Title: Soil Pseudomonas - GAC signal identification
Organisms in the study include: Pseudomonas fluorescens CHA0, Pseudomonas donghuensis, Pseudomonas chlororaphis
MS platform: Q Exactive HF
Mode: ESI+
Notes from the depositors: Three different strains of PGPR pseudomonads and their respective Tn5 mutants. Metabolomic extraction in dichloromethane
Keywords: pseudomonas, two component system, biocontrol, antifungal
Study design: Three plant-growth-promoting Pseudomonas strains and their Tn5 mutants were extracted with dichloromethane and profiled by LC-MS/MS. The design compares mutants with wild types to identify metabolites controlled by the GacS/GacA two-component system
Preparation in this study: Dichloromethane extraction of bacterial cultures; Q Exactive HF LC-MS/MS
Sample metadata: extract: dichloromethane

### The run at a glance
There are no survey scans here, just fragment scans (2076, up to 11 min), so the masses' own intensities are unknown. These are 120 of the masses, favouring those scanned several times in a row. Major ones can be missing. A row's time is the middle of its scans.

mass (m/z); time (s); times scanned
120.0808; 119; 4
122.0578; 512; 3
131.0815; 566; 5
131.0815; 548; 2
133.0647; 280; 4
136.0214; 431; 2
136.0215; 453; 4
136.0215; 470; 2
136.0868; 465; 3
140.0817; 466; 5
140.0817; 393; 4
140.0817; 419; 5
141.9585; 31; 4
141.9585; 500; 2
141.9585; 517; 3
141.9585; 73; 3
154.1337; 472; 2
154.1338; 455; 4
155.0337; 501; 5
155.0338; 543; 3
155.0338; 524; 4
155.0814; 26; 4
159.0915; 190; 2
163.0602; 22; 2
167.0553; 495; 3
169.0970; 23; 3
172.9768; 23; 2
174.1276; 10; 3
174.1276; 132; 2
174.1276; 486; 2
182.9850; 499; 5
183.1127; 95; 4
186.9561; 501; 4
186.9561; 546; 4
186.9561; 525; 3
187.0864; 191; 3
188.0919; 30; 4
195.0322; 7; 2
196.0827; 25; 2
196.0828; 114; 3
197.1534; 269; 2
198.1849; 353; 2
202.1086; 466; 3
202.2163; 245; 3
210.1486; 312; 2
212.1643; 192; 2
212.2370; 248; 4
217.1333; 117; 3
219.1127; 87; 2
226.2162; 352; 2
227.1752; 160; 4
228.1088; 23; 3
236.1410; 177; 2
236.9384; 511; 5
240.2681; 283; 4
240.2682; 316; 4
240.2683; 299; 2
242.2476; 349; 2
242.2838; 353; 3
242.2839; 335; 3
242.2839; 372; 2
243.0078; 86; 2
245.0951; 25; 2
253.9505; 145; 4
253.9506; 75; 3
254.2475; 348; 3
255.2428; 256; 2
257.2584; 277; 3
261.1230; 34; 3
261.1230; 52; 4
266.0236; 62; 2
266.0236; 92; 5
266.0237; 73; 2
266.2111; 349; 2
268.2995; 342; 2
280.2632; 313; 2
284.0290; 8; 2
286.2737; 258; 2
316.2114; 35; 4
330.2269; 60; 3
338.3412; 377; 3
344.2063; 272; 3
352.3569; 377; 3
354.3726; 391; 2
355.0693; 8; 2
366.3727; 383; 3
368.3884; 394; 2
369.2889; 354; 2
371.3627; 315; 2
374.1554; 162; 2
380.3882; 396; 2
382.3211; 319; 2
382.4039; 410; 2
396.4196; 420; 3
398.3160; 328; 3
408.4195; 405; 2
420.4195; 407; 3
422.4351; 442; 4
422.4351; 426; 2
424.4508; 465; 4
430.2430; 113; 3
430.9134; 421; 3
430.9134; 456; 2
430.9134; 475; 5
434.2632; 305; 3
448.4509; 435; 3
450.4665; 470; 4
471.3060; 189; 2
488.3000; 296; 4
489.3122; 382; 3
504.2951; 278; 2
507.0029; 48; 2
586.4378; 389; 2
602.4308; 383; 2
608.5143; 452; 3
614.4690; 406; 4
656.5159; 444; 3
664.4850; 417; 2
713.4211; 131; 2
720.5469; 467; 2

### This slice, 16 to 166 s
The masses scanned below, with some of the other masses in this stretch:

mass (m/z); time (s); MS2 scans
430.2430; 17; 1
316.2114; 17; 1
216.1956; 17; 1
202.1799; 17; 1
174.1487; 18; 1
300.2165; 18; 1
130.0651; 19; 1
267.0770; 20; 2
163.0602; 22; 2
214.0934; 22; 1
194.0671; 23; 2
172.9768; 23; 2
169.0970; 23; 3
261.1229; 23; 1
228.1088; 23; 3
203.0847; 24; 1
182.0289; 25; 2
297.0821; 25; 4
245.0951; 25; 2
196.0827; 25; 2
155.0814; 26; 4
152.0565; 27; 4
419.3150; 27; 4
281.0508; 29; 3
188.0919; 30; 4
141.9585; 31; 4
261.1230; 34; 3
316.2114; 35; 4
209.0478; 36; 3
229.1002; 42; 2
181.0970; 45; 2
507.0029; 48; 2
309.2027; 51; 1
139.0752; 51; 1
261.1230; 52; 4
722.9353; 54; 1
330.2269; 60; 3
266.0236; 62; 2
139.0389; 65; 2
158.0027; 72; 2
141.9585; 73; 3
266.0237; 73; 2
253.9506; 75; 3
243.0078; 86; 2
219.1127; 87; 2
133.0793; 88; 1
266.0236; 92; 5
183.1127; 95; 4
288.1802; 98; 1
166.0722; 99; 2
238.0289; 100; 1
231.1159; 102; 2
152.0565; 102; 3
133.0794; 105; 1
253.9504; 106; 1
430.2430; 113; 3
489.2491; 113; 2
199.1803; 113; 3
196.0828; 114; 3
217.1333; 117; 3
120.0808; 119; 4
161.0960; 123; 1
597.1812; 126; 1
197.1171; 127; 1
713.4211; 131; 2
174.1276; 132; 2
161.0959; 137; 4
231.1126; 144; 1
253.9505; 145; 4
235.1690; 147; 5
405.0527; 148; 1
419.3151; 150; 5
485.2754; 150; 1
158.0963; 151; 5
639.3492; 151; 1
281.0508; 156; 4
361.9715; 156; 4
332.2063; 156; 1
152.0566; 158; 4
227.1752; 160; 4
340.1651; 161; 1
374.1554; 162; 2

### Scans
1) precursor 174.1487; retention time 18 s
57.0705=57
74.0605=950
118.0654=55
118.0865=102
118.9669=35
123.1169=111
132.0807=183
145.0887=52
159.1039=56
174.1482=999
[M+H]+ of C9H19NO2; best candidate, uncertain: CC1(C)CC(O)CC(C)(C)N1O.
Fragment ions:
57.0705: C4H9+
74.0605: C3H8NO+
118.0865: C5H12NO2+ loss of C4H8
174.1482: C9H20NO2+ precursor
Chance of each structure for C9H19NO2 [M+H]+:
58% CC1(C)CC(O)CC(C)(C)N1O
7% (1-hydroxy-2,2,5,5-tetramethylpyrrolidin-3-yl)methanol, CC1(C)CC(CO)C(C)(C)N1O
5% 1-hydroxy-4-methoxy-2,2,6-trimethylpiperidine, COC1CC(C)N(O)C(C)(C)C1
30% other

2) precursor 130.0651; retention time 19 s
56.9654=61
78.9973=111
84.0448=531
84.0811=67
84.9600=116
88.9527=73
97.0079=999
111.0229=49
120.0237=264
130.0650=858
The ion is C9H8N+. Much of the strong signal is not assigned to this ion.

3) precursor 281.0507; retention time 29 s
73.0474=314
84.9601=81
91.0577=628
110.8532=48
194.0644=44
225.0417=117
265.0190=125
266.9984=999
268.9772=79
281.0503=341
Reads as siloxane background ion.

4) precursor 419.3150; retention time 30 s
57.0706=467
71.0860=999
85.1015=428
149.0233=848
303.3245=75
Ion C26H43O4+, likely [M+H]+ of C26H42O4; structure open.
Fragment ions:
57.0706: C4H9+
71.0860: C5H11+
85.1015: C6H13+
149.0233: C8H5O3+

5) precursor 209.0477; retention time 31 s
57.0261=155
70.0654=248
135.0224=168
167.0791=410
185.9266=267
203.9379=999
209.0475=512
Reads as inorganic or metal-containing ion. A better scan would help confirm this.

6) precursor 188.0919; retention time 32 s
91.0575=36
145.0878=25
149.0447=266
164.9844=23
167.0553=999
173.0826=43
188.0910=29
Reads as siloxane background ion.

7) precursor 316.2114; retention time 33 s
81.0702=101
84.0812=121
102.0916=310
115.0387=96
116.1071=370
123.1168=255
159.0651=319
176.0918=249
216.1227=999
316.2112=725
[M+H]+ of C16H29NO5; best candidate, uncertain: COC(=O)CCC(=O)OCCN1C(C)(C)CC(O)CC1(C)C.
Fragment ions:
81.0702: C6H9+
84.0812: C5H10N+
102.0916: C5H12NO+
115.0387: C5H7O3+
116.1071: C6H14NO+
123.1168: C9H15+
159.0651: C7H11O4+
176.0918: C7H14NO4+
216.1227: C10H18NO4+
316.2112: C16H30NO5+ precursor
Chance of each structure for C16H29NO5 [M+H]+:
66% COC(=O)CCC(=O)OCCN1C(C)(C)CC(O)CC1(C)C
7% C=C(CC(=O)OC)OOCCN1C(C)(C)CC(O)CC1(C)C
3% COC(=O)CCC(=O)OCCN1C(C)(C)CCC(O)C1(C)C
24% other

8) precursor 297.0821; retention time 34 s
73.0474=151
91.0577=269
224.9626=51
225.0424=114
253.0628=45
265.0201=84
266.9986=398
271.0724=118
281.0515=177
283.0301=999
Likely iron adduct ion: FeC10H25O4S+.

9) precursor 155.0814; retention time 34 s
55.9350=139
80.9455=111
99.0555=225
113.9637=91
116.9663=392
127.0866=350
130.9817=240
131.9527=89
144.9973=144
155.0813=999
Ion C7H11N2O2+, likely [M+H]+ of C7H10N2O2; structure open.

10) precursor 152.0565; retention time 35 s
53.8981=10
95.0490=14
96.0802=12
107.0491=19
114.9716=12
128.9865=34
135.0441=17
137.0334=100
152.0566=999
Tentative composition C5H6N5O+.

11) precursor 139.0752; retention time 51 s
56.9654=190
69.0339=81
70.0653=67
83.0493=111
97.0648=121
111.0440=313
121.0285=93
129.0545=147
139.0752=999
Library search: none. Formula: undetermined. Losses from the precursor: C2H4 to 111.0440, C2H2O to 97.0648. Low-mass fragments fit 111.0440 C6H7O2+, 97.0648 C6H9O+, 83.0493 C5H7O+, 70.0653 C4H8N+, 69.0339 C4H5O+.

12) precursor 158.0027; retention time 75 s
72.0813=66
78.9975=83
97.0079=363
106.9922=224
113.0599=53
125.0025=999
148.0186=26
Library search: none. Formula: undetermined.

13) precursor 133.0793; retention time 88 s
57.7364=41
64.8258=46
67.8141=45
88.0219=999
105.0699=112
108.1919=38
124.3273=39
Ion C5H13N2S+, likely [M+H]+ of C5H12N2S; structure open.
Fragment ions:
88.0219: C3H6NS+ loss of C2H7N
Chance of each structure for C5H12N2S [M+H]+:
43% Tetramethylthiourea, CN(C)C(=S)N(C)C
57% other

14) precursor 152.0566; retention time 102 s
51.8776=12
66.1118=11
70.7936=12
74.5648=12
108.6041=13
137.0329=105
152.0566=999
The ion is C5H6N5O+. A better scan would help confirm this.

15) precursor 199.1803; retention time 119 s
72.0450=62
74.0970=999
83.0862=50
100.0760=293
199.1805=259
Ion C11H23N2O+, likely [M+H]+ of C11H22N2O; structure open.
Fragment ions:
72.0450: C3H6NO+
74.0970: C4H12N+
83.0862: C6H11+
100.0760: C5H10NO+ loss of C6H13N
199.1805: C11H23N2O+ precursor
Chance of each structure for C11H22N2O [M+H]+:
20% 3-cyclohexyl-1,1-diethylurea, CCN(CC)C(=O)NC1CCCCC1
80% other

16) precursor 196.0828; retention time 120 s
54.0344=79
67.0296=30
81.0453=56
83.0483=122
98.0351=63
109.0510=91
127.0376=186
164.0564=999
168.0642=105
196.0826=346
The ion is C7H10N5O2+.
Fragment ions:
54.0344: C3H4N+
81.0453: C4H5N2+
98.0351: C3H4N3O+ loss of C4H6N2O
109.0510: C4H5N4+ loss of C3H5NO2
127.0376: C4H5N3O2+•
164.0564: C6H6N5O+ loss of CH4O
168.0642: C6H8N4O2+•
196.0826: C7H10N5O2+ precursor

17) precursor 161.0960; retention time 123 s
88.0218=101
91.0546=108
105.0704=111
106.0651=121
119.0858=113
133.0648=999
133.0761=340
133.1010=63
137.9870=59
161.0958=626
The ion is C11H13O+.
Fragment ions:
91.0546: C7H7+ loss of C4H6O
105.0704: C8H9+ loss of C3H4O
119.0858: C9H11+ loss of C2H2O
133.0648: C9H9O+ loss of C2H4
133.1010: C10H13+ loss of CO
161.0958: C11H13O+ precursor
Chance of each structure for C11H14O2 [M+H-H2O]+:
10% 3-(4-ethylphenyl)propanoic Acid, CCc1ccc(CCC(=O)O)cc1
90% other

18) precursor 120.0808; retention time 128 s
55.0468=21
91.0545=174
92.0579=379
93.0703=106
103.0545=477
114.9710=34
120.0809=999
The ion is C8H10N+.
Fragment ions:
91.0545: C7H7+ loss of CH3N
93.0703: C7H9+ loss of HCN
103.0545: C8H7+ loss of NH3
120.0809: C8H10N+ precursor

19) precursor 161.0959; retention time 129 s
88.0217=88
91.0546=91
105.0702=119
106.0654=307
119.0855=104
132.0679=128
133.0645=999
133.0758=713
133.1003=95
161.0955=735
The ion is C11H13O+. May be an in-source fragment.
Fragment ions:
91.0546: C7H7+ loss of C4H6O
105.0702: C8H9+ loss of C3H4O
119.0855: C9H11+ loss of C2H2O
133.0645: C9H9O+ loss of C2H4
133.1003: C10H13+ loss of CO
161.0955: C11H13O+ precursor

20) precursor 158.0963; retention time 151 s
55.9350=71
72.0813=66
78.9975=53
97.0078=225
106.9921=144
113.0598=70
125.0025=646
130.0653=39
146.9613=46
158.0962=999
Tentative composition C11H12N+. May be an in-source fragment. Much of the strong signal is not assigned to this ion.

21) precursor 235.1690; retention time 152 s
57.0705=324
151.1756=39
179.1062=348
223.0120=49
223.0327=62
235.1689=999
Tentatively 3,5-Ditert-butyl-4-hydroxybenzaldehyde, CC(C)(C)c1cc(C=O)cc(C(C)(C)C)c1O or a related isomer (C15H22O2, [M+H]+).
Fragment ions:
57.0705: C4H9+
179.1062: C11H15O2+ loss of C4H8
235.1689: C15H23O2+ precursor
Chance of each structure for C15H22O2 [M+H]+:
41% 3,5-Ditert-butyl-4-hydroxybenzaldehyde, CC(C)(C)c1cc(C=O)cc(C(C)(C)C)c1O
10% 3,5-Di-tert-butylsalicylaldehyde, CC(C)(C)c1cc(C=O)c(O)c(C(C)(C)C)c1
49% other

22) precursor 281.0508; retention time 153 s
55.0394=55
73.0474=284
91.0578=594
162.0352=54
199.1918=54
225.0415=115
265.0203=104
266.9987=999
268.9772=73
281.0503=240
Reads as siloxane background ion.

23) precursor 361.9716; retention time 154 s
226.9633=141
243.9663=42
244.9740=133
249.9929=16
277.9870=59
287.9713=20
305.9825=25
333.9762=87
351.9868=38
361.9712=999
Reads as inorganic or metal-containing ion.

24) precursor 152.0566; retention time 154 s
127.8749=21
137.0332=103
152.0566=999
The ion is C5H6N5O+. A better scan would help confirm this.

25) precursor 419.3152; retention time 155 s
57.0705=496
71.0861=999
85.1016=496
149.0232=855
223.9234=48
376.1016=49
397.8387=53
Ion C26H43O4+, likely [M+H]+ of C26H42O4; structure open. Class: Benzene and substituted derivatives.
Fragment ions:
57.0705: C4H9+
71.0861: C5H11+
85.1016: C6H13+
149.0232: C8H5O3+

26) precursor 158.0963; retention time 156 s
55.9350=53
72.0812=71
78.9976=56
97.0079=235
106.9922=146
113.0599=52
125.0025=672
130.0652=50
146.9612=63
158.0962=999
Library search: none. Formula: undetermined. Low-mass fragments fit 130.0652 C9H8N+.

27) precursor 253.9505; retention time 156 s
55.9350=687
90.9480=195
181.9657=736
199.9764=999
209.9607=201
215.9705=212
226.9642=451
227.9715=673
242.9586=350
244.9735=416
Reads as inorganic or metal-containing ion.

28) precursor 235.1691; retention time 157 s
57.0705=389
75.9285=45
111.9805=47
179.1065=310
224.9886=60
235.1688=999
Tentatively 3,5-Ditert-butyl-4-hydroxybenzaldehyde, CC(C)(C)c1cc(C=O)cc(C(C)(C)C)c1O or a related isomer (C15H22O2, [M+H]+).
Fragment ions:
57.0705: C4H9+
179.1065: C11H15O2+ loss of C4H8
235.1688: C15H23O2+ precursor
Chance of each structure for C15H22O2 [M+H]+:
41% 3,5-Ditert-butyl-4-hydroxybenzaldehyde, CC(C)(C)c1cc(C=O)cc(C(C)(C)C)c1O
9% 3,5-Di-tert-butylsalicylaldehyde, CC(C)(C)c1cc(C=O)c(O)c(C(C)(C)C)c1
3% 2-methylpropyl 4-tert-butylbenzoate, CC(C)COC(=O)c1ccc(C(C)(C)C)cc1
47% other

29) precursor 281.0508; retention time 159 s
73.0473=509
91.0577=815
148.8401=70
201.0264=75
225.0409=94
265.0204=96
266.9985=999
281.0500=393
Reads as siloxane background ion.

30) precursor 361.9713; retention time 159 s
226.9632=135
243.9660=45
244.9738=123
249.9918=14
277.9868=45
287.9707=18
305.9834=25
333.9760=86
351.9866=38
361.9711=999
Reads as inorganic or metal-containing ion.

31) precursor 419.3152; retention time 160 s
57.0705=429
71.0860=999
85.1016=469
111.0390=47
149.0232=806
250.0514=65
Ion C26H43O4+, likely [M+H]+ of C26H42O4; structure open.
Fragment ions:
57.0705: C4H9+
71.0860: C5H11+
85.1016: C6H13+
149.0232: C8H5O3+

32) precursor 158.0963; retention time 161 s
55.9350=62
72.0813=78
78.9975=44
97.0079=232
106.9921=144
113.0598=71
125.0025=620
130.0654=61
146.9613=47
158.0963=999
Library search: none. Formula: undetermined. Low-mass fragments fit 130.0654 C9H8N+.

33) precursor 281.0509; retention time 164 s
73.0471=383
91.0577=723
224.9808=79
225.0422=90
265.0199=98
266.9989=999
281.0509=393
Reads as siloxane background ion.

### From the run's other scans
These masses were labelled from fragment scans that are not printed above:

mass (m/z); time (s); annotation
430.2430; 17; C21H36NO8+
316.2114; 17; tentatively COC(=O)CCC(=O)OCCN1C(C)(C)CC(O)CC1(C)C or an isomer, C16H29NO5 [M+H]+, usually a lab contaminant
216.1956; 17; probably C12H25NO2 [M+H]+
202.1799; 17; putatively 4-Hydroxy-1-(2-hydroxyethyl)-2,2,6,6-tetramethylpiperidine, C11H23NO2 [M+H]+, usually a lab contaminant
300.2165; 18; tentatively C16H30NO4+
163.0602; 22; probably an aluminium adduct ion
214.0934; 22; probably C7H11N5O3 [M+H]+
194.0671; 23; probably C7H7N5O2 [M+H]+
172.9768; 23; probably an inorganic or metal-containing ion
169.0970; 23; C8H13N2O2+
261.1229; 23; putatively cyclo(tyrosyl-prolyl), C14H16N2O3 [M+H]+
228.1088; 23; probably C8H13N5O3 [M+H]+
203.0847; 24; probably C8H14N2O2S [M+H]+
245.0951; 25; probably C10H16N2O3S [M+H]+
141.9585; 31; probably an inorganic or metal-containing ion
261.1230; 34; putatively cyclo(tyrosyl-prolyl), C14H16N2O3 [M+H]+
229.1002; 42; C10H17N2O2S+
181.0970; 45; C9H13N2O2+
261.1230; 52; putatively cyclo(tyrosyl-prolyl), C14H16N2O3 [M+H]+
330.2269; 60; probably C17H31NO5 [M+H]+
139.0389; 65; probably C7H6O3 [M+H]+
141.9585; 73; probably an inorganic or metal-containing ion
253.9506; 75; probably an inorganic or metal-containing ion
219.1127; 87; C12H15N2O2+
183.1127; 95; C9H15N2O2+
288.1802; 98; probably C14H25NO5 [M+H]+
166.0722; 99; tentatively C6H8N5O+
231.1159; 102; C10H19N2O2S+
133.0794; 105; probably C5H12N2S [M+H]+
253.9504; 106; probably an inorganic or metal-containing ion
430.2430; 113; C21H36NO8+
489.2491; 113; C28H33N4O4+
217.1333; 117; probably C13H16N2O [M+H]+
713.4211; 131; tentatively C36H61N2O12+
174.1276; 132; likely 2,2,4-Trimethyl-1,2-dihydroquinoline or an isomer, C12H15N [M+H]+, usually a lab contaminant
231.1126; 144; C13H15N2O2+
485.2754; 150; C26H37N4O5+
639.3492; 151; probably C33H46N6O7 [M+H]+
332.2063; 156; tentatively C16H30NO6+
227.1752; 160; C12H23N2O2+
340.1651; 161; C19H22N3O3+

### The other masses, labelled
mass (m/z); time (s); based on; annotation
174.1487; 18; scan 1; tentatively CC1(C)CC(O)CC(C)(C)N1O, C9H19NO2 [M+H]+
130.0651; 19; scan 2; probably C9H8N+ (the spectrum may be mixed)
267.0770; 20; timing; probably [M+Na]+ of the molecule that gives 245.0951 (C10H16N2O3S)
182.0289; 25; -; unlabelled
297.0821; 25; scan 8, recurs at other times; probably an iron adduct ion (perhaps background, or a peak's tail)
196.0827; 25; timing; probably [M+H-H2O]+ of the molecule that gives 214.0934 (C7H11N5O3)
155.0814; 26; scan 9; probably C7H10N2O2 [M+H]+
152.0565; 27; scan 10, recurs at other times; tentatively C5H6N5O+ (perhaps background, or a peak's tail)
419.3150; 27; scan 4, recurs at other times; probably C26H42O4 [M+H]+ (perhaps background, or a peak's tail)
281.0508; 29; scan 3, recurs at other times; probably a siloxane background ion (perhaps background, or a peak's tail)
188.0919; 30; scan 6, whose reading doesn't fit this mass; unlabelled
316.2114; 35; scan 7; tentatively COC(=O)CCC(=O)OCCN1C(C)(C)CC(O)CC1(C)C, C16H29NO5 [M+H]+, usually a lab contaminant
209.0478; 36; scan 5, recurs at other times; probably an inorganic or metal-containing ion (perhaps background, or a peak's tail)
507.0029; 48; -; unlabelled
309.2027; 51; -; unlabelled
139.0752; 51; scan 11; unlabelled
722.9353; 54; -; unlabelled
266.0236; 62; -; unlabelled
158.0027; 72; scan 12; unlabelled
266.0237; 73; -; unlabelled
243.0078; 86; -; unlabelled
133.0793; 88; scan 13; probably C5H12N2S [M+H]+
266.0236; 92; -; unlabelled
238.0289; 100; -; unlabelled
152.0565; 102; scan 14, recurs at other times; probably C5H6N5O+ (perhaps background, or a peak's tail)
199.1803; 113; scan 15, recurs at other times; probably C11H22N2O [M+H]+ (perhaps background, or a peak's tail)
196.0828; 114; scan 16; C7H10N5O2+
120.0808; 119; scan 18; C8H10N+
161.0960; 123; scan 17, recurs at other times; C11H13O+ (perhaps background, or a peak's tail)
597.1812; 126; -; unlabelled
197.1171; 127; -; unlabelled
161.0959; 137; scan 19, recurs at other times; C11H13O+ (perhaps background, or a peak's tail)
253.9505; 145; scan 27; probably an inorganic or metal-containing ion
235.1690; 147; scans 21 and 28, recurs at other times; tentatively 3,5-Ditert-butyl-4-hydroxybenzaldehyde or an isomer, C15H22O2 [M+H]+, usually a lab contaminant (perhaps background, or a peak's tail)
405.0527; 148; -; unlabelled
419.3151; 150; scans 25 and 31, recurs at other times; probably C26H42O4 [M+H]+ (perhaps background, or a peak's tail)
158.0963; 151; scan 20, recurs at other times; tentatively C11H12N+ (the spectrum may be mixed) (perhaps background, or a peak's tail)
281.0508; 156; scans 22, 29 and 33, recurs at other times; probably a siloxane background ion (perhaps background, or a peak's tail)
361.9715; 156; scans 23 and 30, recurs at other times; probably an inorganic or metal-containing ion (perhaps background, or a peak's tail)
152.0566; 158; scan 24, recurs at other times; probably C5H6N5O+ (perhaps background, or a peak's tail)
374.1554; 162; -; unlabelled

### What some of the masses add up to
- At 22 s, 2 masses probably come from one molecule, C7H11N5O3: 214.0934 [M+H]+ and 196.0827 [M+H-H2O]+.
- At 25 s, 2 masses probably come from one molecule, C10H16N2O3S: 245.0951 [M+H]+ and 267.0770 [M+Na]+.